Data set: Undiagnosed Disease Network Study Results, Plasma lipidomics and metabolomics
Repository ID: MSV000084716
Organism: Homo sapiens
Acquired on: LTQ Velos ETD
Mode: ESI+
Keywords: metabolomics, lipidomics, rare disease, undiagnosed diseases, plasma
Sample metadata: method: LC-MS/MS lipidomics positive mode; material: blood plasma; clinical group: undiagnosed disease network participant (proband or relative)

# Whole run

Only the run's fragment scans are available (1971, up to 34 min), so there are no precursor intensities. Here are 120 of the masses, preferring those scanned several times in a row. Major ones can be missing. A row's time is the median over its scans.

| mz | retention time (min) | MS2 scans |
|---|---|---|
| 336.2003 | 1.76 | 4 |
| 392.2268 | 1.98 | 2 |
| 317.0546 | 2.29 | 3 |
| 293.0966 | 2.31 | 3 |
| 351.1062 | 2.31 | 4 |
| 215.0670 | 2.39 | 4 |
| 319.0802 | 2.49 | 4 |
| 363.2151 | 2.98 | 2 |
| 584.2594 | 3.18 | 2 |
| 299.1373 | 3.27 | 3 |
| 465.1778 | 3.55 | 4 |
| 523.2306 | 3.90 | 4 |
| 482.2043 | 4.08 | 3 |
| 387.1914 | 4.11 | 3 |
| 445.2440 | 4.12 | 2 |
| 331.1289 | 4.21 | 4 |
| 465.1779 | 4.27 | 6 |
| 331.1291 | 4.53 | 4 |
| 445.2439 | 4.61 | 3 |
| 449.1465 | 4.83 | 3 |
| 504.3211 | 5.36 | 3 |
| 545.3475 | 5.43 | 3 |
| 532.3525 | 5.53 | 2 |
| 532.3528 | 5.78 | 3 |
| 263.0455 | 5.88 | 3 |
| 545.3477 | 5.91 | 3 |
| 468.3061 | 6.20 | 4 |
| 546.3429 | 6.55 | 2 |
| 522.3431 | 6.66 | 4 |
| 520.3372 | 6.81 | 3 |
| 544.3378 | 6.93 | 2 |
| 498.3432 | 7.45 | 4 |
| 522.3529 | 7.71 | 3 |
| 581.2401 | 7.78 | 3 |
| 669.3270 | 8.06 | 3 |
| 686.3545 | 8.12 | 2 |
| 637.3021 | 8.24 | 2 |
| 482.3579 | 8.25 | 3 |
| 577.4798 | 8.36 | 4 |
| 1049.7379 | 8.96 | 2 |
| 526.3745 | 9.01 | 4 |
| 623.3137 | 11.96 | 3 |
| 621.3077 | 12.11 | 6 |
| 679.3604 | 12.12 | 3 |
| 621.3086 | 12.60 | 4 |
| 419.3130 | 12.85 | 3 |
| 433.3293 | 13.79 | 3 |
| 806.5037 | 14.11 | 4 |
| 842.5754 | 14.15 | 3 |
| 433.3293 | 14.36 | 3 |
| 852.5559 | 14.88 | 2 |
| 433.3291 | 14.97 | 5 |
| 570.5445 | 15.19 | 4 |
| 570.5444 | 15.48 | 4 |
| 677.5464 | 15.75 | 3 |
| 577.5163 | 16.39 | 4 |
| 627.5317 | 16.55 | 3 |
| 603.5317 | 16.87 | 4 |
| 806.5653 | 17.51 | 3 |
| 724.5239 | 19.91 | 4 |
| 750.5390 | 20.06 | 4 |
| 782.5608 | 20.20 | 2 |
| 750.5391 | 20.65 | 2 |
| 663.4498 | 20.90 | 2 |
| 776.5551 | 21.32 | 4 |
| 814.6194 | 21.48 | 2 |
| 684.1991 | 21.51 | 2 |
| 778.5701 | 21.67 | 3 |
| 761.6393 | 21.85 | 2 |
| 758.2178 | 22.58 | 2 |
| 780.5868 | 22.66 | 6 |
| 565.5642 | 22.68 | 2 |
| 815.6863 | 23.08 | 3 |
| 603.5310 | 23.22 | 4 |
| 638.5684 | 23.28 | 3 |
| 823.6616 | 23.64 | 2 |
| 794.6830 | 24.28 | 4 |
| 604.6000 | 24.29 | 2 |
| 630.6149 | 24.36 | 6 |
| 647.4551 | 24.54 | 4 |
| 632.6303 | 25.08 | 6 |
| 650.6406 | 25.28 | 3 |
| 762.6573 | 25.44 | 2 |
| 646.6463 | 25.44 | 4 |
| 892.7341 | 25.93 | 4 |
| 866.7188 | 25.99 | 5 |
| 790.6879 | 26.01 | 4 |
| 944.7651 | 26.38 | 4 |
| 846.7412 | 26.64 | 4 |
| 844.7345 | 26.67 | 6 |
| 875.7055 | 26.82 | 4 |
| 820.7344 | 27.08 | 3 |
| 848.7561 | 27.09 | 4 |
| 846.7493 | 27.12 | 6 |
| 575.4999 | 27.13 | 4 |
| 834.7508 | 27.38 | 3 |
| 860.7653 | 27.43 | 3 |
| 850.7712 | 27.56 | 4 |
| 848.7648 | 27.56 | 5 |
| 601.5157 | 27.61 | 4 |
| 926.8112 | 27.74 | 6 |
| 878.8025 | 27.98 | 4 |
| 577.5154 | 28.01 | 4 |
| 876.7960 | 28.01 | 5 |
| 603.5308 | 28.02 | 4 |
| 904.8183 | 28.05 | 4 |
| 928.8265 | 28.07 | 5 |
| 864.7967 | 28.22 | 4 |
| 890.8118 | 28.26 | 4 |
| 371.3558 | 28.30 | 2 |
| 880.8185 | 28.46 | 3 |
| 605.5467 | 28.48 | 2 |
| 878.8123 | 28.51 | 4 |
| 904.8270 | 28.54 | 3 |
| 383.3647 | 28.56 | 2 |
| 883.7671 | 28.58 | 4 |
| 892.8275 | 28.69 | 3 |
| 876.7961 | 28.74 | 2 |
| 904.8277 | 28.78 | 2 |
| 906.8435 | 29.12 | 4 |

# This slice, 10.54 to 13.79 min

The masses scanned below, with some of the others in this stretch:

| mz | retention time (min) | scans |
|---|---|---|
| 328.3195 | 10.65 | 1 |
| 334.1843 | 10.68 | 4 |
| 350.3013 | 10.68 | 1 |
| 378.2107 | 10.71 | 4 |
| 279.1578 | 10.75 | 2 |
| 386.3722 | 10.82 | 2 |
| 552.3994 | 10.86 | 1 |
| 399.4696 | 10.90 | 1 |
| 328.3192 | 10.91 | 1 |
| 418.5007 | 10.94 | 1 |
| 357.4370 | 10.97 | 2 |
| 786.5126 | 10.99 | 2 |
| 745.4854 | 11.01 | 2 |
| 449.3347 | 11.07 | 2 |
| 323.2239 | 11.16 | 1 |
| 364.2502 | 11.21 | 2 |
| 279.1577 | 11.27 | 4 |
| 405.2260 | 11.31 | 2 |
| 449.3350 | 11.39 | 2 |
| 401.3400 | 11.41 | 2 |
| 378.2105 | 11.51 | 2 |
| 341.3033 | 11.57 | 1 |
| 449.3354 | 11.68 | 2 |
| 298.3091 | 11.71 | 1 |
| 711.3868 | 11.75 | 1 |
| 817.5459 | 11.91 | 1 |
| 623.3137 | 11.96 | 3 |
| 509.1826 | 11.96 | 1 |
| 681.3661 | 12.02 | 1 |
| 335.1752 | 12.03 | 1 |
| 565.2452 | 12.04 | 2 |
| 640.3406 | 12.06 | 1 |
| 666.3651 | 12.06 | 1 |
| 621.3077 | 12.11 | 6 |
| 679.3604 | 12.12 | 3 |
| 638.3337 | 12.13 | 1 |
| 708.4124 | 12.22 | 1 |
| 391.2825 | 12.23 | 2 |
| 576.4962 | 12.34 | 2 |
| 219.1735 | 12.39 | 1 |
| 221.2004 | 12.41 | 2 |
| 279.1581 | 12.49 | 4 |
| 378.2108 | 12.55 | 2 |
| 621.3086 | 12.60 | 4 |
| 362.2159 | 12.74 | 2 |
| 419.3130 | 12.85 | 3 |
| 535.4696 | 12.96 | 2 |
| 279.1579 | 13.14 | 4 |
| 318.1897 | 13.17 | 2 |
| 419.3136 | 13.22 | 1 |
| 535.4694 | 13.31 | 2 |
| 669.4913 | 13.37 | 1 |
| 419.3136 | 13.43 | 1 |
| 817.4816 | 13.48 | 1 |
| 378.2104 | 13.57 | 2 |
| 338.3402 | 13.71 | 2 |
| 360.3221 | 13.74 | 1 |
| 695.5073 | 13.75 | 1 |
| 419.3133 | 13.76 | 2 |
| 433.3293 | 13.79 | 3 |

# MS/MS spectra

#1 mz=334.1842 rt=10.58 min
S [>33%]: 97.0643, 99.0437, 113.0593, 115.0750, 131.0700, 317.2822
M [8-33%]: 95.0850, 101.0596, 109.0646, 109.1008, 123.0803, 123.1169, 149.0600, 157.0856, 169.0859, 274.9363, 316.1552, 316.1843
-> Best ion formula, uncertain: C15H28NO7+. This spectrum alone may not be enough to confirm it. Estimated probability 0.82.
Annotated peaks:
- 95.0850 C7H11+
- 97.0643 C6H9O+
- 99.0437 C5H7O2+
- 101.0596 C5H9O2+
- 109.0646 C7H9O+
- 109.1008 C8H13+
- 113.0593 C6H9O2+
- 115.0750 C6H11O2+
- 123.0803 C8H11O+
- 123.1169 C9H15+
- 131.0700 C6H11O3+
- 149.0600 C9H9O2+
- 157.0856 C8H13O3+ (C7H15NO4 lost)
- 169.0859 C9H13O3+ (C6H15NO4 lost)

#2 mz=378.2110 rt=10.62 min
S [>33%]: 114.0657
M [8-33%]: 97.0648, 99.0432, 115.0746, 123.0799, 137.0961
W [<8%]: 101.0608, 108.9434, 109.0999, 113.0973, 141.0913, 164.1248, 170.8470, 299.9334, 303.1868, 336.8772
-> Small ions: 137.0961 C9H13O+, 123.0799 C8H11O+, 115.0746 C6H11O2+, 114.0657 C4H8N3O+, 99.0432 C5H7O2+, 97.0648 C6H9O+. Tentative formulas, best first: C18H28N5O4+ 0.17.

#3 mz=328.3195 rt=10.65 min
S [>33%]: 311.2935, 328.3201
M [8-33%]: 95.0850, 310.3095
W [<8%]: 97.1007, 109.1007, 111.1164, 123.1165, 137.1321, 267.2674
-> [M+H]+ of C20H41NO2; probably NAE 18:0, CCCCCCCCCCCCCCCCCC(=O)NCCO or a near isomer. Estimated probability 0.70. Class: Organonitrogen compounds.
Annotated peaks:
- 95.0850 C7H11+
- 97.1007 C7H13+
- 109.1007 C8H13+
- 123.1165 C9H15+
- 267.2674 C18H35O+ (C2H7NO lost)
- 310.3095 C20H40NO+ (H2O lost)
- 311.2935 C20H39O2+ (NH3 lost)
- 328.3201 C20H42NO2+ precursor

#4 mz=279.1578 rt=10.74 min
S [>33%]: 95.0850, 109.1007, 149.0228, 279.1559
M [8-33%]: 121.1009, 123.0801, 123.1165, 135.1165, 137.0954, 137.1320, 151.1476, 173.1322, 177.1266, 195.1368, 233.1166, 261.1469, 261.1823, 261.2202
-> Likely formula C16H22O4 ([M+H]+, ion C16H23O4+). Estimated probability 0.92. Class: Benzene and substituted derivatives.
Annotated peaks:
- 95.0850 C7H11+ (C9H12O4 lost)
- 109.1007 C8H13+ (C8H10O4 lost)
- 121.1009 C9H13+ (C7H10O4 lost)
- 123.0801 C8H11O+ (C8H12O3 lost)
- 123.1165 C9H15+ (C7H8O4 lost)
- 135.1165 C10H15+ (C6H8O4 lost)
- 137.0954 C9H13O+ (C7H10O3 lost)
- 137.1320 C10H17+ (C6H6O4 lost)
- 149.0228 C8H5O3+ (C8H18O lost)
- 151.1476 C11H19+ (C5H4O4 lost)
- 173.1322 C13H17+ (C3H6O4 lost)
- 177.1266 C12H17O+ (C4H6O3 lost)
- 195.1368 C12H19O2+ (C4H4O2 lost)
- 233.1166 C14H17O3+ (C2H6O lost)
- 261.1469 C16H21O3+ (H2O lost)
- 279.1559 C16H23O4+ precursor

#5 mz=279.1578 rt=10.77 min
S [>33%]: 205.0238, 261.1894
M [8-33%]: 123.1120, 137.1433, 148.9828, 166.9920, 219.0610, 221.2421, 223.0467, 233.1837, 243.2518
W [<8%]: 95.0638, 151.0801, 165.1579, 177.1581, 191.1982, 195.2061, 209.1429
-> Ion formula C16H23O4+; adduct and structure open. A better scan would help confirm this. Some main peaks are unassigned, so the spectrum may be mixed.

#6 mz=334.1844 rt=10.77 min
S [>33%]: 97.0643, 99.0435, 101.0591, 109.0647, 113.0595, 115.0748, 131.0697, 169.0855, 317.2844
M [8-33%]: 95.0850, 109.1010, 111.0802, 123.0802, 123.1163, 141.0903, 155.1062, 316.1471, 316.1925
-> Best ion formula, uncertain: C15H28NO7+. This spectrum alone may not be enough to confirm it. Estimated probability 0.82.
Annotated peaks:
- 95.0850 C7H11+
- 97.0643 C6H9O+
- 99.0435 C5H7O2+
- 101.0591 C5H9O2+
- 109.0647 C7H9O+
- 109.1010 C8H13+
- 111.0802 C7H11O+
- 113.0595 C6H9O2+
- 115.0748 C6H11O2+
- 123.0802 C8H11O+
- 123.1163 C9H15+
- 131.0697 C6H11O3+
- 141.0903 C8H13O2+ (C7H15NO5 lost)
- 155.1062 C9H15O2+ (C6H13NO5 lost)
- 169.0855 C9H13O3+ (C6H15NO4 lost)

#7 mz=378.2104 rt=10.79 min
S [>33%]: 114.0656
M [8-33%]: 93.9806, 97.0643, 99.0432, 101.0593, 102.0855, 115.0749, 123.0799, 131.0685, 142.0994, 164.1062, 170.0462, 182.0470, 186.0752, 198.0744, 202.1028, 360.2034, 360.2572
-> Best ion formula, uncertain: C17H32NO8+. This spectrum alone may not be enough to confirm it.

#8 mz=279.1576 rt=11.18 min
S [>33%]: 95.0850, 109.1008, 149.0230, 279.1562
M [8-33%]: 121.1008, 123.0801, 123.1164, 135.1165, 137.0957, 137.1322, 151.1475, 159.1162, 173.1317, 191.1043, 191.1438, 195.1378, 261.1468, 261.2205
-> Likely formula C16H22O4 ([M+H]+, ion C16H23O4+). Estimated probability 0.93. Class: Benzene and substituted derivatives.
Annotated peaks:
- 95.0850 C7H11+ (C9H12O4 lost)
- 109.1008 C8H13+ (C8H10O4 lost)
- 121.1008 C9H13+ (C7H10O4 lost)
- 123.0801 C8H11O+ (C8H12O3 lost)
- 123.1164 C9H15+ (C7H8O4 lost)
- 135.1165 C10H15+ (C6H8O4 lost)
- 137.0957 C9H13O+ (C7H10O3 lost)
- 137.1322 C10H17+ (C6H6O4 lost)
- 149.0230 C8H5O3+ (C8H18O lost)
- 151.1475 C11H19+ (C5H4O4 lost)
- 159.1162 C12H15+ (C4H8O4 lost)
- 173.1317 C13H17+ (C3H6O4 lost)
- 195.1378 C12H19O2+ (C4H4O2 lost)
- 261.1468 C16H21O3+ (H2O lost)
- 279.1562 C16H23O4+ precursor

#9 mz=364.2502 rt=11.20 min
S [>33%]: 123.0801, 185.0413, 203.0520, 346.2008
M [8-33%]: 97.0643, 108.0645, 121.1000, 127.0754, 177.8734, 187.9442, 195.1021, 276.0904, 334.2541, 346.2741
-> Small ions: 127.0754 C7H11O2+, 123.0801 C8H11O+, 97.0643 C6H9O+.

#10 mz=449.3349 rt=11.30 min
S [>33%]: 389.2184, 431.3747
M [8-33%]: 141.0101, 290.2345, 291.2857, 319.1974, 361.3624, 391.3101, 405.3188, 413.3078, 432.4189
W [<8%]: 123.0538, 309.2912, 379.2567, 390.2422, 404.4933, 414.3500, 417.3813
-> Best ion formula, uncertain: C26H45N2O4+. A better scan would help confirm this. Some main peaks are unassigned, so the spectrum may be mixed.

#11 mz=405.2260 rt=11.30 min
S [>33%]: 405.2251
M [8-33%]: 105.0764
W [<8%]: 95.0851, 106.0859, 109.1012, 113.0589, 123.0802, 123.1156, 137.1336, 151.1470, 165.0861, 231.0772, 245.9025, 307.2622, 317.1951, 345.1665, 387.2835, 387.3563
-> Small ions: 123.0802 C8H11O+, 113.0589 C6H9O2+, 109.1012 C8H13+, 106.0859 C4H12NO2+, 95.0851 C7H11+.

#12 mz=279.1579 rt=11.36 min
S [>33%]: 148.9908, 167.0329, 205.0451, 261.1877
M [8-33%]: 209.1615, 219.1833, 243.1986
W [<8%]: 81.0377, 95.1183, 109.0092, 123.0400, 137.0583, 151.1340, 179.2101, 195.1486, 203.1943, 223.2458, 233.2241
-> Ion formula C16H23O4+; adduct and structure open. A better scan would help confirm this. Some main peaks are unassigned, so the spectrum may be mixed.

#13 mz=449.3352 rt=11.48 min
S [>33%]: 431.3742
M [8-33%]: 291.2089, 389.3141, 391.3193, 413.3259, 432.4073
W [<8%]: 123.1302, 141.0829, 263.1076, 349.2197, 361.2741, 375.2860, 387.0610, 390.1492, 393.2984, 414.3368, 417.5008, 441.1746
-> Best ion formula, uncertain: C26H45N2O4+. A better scan would help confirm this. Some main peaks are unassigned, so the spectrum may be mixed.

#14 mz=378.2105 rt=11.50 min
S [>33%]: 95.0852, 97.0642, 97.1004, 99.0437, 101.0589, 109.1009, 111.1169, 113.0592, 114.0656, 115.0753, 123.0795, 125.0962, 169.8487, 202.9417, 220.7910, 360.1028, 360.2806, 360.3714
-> Best ion formula, uncertain: C17H32NO8+. This spectrum alone may not be enough to confirm it. Estimated probability 0.63.
Annotated peaks:
- 95.0852 C7H11+
- 97.0642 C6H9O+
- 97.1004 C7H13+
- 99.0437 C5H7O2+
- 101.0589 C5H9O2+
- 109.1009 C8H13+
- 111.1169 C8H15+
- 113.0592 C6H9O2+
- 115.0753 C6H11O2+
- 123.0795 C8H11O+
- 125.0962 C8H13O+

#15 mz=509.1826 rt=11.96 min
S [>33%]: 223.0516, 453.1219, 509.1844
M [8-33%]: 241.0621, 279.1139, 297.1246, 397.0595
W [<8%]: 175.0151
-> Reads as metal adduct ion. Estimated probability 0.66.

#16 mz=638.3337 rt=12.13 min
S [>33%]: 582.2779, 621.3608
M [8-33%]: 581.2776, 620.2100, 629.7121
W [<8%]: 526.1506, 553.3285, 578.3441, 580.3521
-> Ion formula C33H54NO7P2+; adduct and structure open. Another ion of the same compound would help confirm this. Some main peaks are unassigned, so the spectrum may be mixed.

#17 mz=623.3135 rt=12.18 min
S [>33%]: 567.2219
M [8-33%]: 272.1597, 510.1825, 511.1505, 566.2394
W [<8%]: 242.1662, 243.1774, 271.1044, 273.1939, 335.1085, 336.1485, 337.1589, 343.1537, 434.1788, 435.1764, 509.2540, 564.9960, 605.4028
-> Best ion formula, uncertain: C33H51O7P2+. The selected precursor is its M+2 isotope peak.

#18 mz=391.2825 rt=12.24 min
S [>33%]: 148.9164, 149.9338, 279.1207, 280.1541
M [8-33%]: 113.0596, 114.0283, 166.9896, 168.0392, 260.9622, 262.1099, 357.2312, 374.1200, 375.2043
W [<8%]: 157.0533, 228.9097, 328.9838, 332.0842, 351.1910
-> Best ion formula, uncertain: C24H39O4+. Some main peaks are unassigned, so the spectrum may be mixed.

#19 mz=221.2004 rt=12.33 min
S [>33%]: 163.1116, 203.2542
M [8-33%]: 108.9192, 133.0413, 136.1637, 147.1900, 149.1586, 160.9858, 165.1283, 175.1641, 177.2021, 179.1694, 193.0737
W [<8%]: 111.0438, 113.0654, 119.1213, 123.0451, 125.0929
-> Not annotated.

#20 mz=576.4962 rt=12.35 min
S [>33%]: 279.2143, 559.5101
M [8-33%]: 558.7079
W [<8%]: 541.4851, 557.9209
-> Ion formula C36H66NO4+; adduct and structure open. A better scan would help confirm this. Some main peaks are unassigned, so the spectrum may be mixed.

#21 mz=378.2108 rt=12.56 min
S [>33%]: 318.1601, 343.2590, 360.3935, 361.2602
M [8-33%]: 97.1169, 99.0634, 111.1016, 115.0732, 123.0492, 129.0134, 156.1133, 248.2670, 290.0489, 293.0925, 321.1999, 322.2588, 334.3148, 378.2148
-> Best ion formula, uncertain: C17H32NO8+. A better scan would help confirm this. Some main peaks are unassigned, so the spectrum may be mixed.

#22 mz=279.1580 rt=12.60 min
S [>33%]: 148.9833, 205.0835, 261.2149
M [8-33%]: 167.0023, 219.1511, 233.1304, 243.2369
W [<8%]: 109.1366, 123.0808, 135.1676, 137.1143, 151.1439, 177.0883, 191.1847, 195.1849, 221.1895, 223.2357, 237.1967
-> Ion formula C16H23O4+; adduct and structure open. A better scan would help confirm this. Some main peaks are unassigned, so the spectrum may be mixed.

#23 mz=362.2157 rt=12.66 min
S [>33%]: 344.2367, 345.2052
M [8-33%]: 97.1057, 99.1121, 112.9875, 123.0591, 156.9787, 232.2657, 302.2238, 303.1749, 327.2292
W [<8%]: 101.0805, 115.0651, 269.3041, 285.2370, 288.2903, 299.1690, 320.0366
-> Ion formula C17H32NO7+; adduct and structure open. A better scan would help confirm this. Some main peaks are unassigned, so the spectrum may be mixed.

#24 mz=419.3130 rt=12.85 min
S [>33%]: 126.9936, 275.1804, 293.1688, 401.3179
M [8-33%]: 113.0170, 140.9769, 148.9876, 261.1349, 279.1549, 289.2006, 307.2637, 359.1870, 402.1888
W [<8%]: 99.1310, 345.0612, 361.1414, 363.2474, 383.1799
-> Ion formula C26H43O4+; adduct and structure open. A better scan would help confirm this. Some main peaks are unassigned, so the spectrum may be mixed.

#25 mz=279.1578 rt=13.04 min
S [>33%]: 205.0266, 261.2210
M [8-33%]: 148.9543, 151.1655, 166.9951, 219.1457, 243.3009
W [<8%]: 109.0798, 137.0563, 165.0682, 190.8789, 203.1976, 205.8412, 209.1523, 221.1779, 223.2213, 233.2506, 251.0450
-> Ion formula C16H23O4+; adduct and structure open. A better scan would help confirm this. Some main peaks are unassigned, so the spectrum may be mixed.

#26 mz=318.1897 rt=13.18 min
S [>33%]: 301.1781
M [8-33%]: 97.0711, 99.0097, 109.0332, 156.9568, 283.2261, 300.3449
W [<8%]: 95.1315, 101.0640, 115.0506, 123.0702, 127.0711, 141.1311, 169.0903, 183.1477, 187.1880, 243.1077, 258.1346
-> Ion formula C15H28NO6+; adduct and structure open. A better scan would help confirm this. Some main peaks are unassigned, so the spectrum may be mixed.

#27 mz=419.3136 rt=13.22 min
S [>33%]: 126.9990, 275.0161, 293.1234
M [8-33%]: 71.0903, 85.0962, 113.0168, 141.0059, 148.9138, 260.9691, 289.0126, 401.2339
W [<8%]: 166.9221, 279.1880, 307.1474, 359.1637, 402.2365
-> Ion formula C26H43O4+; adduct and structure open. A better scan would help confirm this. Some main peaks are unassigned, so the spectrum may be mixed.

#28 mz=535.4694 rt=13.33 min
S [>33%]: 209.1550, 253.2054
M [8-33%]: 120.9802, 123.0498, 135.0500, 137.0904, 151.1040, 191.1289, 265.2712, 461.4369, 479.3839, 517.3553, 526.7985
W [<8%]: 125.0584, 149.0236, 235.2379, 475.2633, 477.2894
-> Ion formula C34H63O4+; adduct and structure open. A better scan would help confirm this.

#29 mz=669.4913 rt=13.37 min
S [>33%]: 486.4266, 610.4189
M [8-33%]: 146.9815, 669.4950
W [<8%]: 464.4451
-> Tentatively the lipid SM 30:1;O2 (C35H71N2O6P, [M+Na]+). Estimated probability 0.54.
Annotated peaks:
- 146.9815 C2H5NaO4P+
- 486.4266 C30H57NNaO2+ (C5H14NO4P lost)
- 610.4189 C32H62NNaO6P+ (C3H9N lost)
- 669.4950 C35H71N2NaO6P+ precursor

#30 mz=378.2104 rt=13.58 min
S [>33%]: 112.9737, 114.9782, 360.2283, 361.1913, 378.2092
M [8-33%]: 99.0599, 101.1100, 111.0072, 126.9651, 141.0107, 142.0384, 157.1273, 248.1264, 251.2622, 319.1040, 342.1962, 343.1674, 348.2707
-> Best ion formula, uncertain: C17H32NO8+. A better scan would help confirm this. Some main peaks are unassigned, so the spectrum may be mixed.

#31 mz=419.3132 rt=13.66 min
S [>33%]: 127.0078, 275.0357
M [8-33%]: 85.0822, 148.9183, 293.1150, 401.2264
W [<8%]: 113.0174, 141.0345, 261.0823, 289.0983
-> Ion formula C26H43O4+; adduct and structure open. A better scan would help confirm this. Some main peaks are unassigned, so the spectrum may be mixed.

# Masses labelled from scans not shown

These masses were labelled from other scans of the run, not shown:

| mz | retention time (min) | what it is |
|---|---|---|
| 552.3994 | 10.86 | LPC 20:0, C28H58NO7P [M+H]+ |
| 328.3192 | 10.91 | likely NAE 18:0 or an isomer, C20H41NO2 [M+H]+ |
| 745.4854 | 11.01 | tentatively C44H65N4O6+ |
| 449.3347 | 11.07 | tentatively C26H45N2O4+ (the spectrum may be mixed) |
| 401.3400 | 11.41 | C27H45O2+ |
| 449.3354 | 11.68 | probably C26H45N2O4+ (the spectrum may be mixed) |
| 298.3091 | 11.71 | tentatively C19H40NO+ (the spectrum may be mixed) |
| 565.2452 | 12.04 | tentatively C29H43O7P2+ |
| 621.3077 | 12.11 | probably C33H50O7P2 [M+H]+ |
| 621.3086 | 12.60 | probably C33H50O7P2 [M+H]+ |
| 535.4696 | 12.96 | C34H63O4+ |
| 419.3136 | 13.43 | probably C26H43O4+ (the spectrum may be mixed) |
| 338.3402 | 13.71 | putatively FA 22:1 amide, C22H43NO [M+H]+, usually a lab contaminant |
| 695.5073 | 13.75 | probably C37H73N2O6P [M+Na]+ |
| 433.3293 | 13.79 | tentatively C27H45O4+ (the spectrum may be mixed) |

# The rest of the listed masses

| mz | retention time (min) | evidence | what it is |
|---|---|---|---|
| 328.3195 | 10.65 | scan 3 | likely NAE 18:0 or an isomer, C20H41NO2 [M+H]+ |
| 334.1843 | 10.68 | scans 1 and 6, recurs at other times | tentatively C15H28NO7+ (perhaps background, or a peak's tail) |
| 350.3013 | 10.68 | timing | probably [M+Na]+ of the molecule that gives 328.3195 (likely NAE 18:0 or an isomer) |
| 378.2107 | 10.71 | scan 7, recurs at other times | tentatively C17H32NO8+ (perhaps background, or a peak's tail) |
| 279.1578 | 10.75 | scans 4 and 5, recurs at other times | probably C16H22O4 [M+H]+ (perhaps background, or a peak's tail) |
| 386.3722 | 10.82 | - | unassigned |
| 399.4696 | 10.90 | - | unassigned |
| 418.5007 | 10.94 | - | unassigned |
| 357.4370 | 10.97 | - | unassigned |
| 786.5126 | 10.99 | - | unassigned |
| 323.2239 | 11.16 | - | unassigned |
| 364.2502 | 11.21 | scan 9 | unassigned |
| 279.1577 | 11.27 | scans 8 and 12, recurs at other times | probably C16H22O4 [M+H]+ (perhaps background, or a peak's tail) |
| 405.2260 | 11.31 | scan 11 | unassigned |
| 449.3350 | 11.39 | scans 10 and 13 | tentatively C26H45N2O4+ (the spectrum may be mixed) |
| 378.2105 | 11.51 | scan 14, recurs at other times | tentatively C17H32NO8+ (perhaps background, or a peak's tail) |
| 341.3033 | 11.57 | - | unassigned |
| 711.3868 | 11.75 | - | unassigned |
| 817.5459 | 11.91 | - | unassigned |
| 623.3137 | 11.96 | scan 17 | perhaps an isotope peak of C33H51O7P2+ |
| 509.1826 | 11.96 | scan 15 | probably a metal adduct ion |
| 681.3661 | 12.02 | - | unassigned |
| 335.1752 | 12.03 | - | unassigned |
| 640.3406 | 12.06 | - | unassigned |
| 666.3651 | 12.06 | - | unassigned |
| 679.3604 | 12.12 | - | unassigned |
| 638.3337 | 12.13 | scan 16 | probably C33H54NO7P2+ (the spectrum may be mixed) |
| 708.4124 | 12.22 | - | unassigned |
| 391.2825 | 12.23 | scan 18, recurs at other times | tentatively C24H39O4+ (the spectrum may be mixed) (perhaps background, or a peak's tail) |
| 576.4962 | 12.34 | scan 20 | probably C36H66NO4+ (the spectrum may be mixed) |
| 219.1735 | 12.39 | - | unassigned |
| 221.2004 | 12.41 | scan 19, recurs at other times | unassigned (perhaps background, or a peak's tail) |
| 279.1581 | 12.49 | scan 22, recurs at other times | probably C16H23O4+ (the spectrum may be mixed) (perhaps background, or a peak's tail) |
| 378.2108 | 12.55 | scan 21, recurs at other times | tentatively C17H32NO8+ (the spectrum may be mixed) (perhaps background, or a peak's tail) |
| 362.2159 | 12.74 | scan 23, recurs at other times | probably C17H32NO7+ (the spectrum may be mixed) (perhaps background, or a peak's tail) |
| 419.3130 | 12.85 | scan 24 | probably C26H43O4+ (the spectrum may be mixed) |
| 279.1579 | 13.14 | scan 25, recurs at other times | probably C16H23O4+ (the spectrum may be mixed) (perhaps background, or a peak's tail) |
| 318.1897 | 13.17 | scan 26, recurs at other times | probably C15H28NO6+ (the spectrum may be mixed) (perhaps background, or a peak's tail) |
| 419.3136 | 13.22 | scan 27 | probably C26H43O4+ (the spectrum may be mixed) |
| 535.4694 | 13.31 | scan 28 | probably C34H63O4+ |
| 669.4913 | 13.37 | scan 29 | tentatively SM 30:1;O2, C35H71N2O6P [M+Na]+ |
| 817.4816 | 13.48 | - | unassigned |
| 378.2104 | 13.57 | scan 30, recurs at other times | tentatively C17H32NO8+ (the spectrum may be mixed) (perhaps background, or a peak's tail) |
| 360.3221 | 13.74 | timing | probably [M+Na]+ of the molecule that gives 338.3402 (putatively FA 22:1 amide), usually a lab contaminant |
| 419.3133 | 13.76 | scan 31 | probably C26H43O4+ (the spectrum may be mixed) |

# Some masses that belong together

- At 10.65 min, 2 masses probably come from one molecule, likely NAE 18:0 or an isomer (C20H41NO2): 328.3195 [M+H]+ and 350.3013 [M+Na]+.
- At 13.71 min, 2 masses probably come from one molecule, putatively FA 22:1 amide (C22H43NO), usually a lab contaminant: 338.3402 [M+H]+ and 360.3221 [M+Na]+.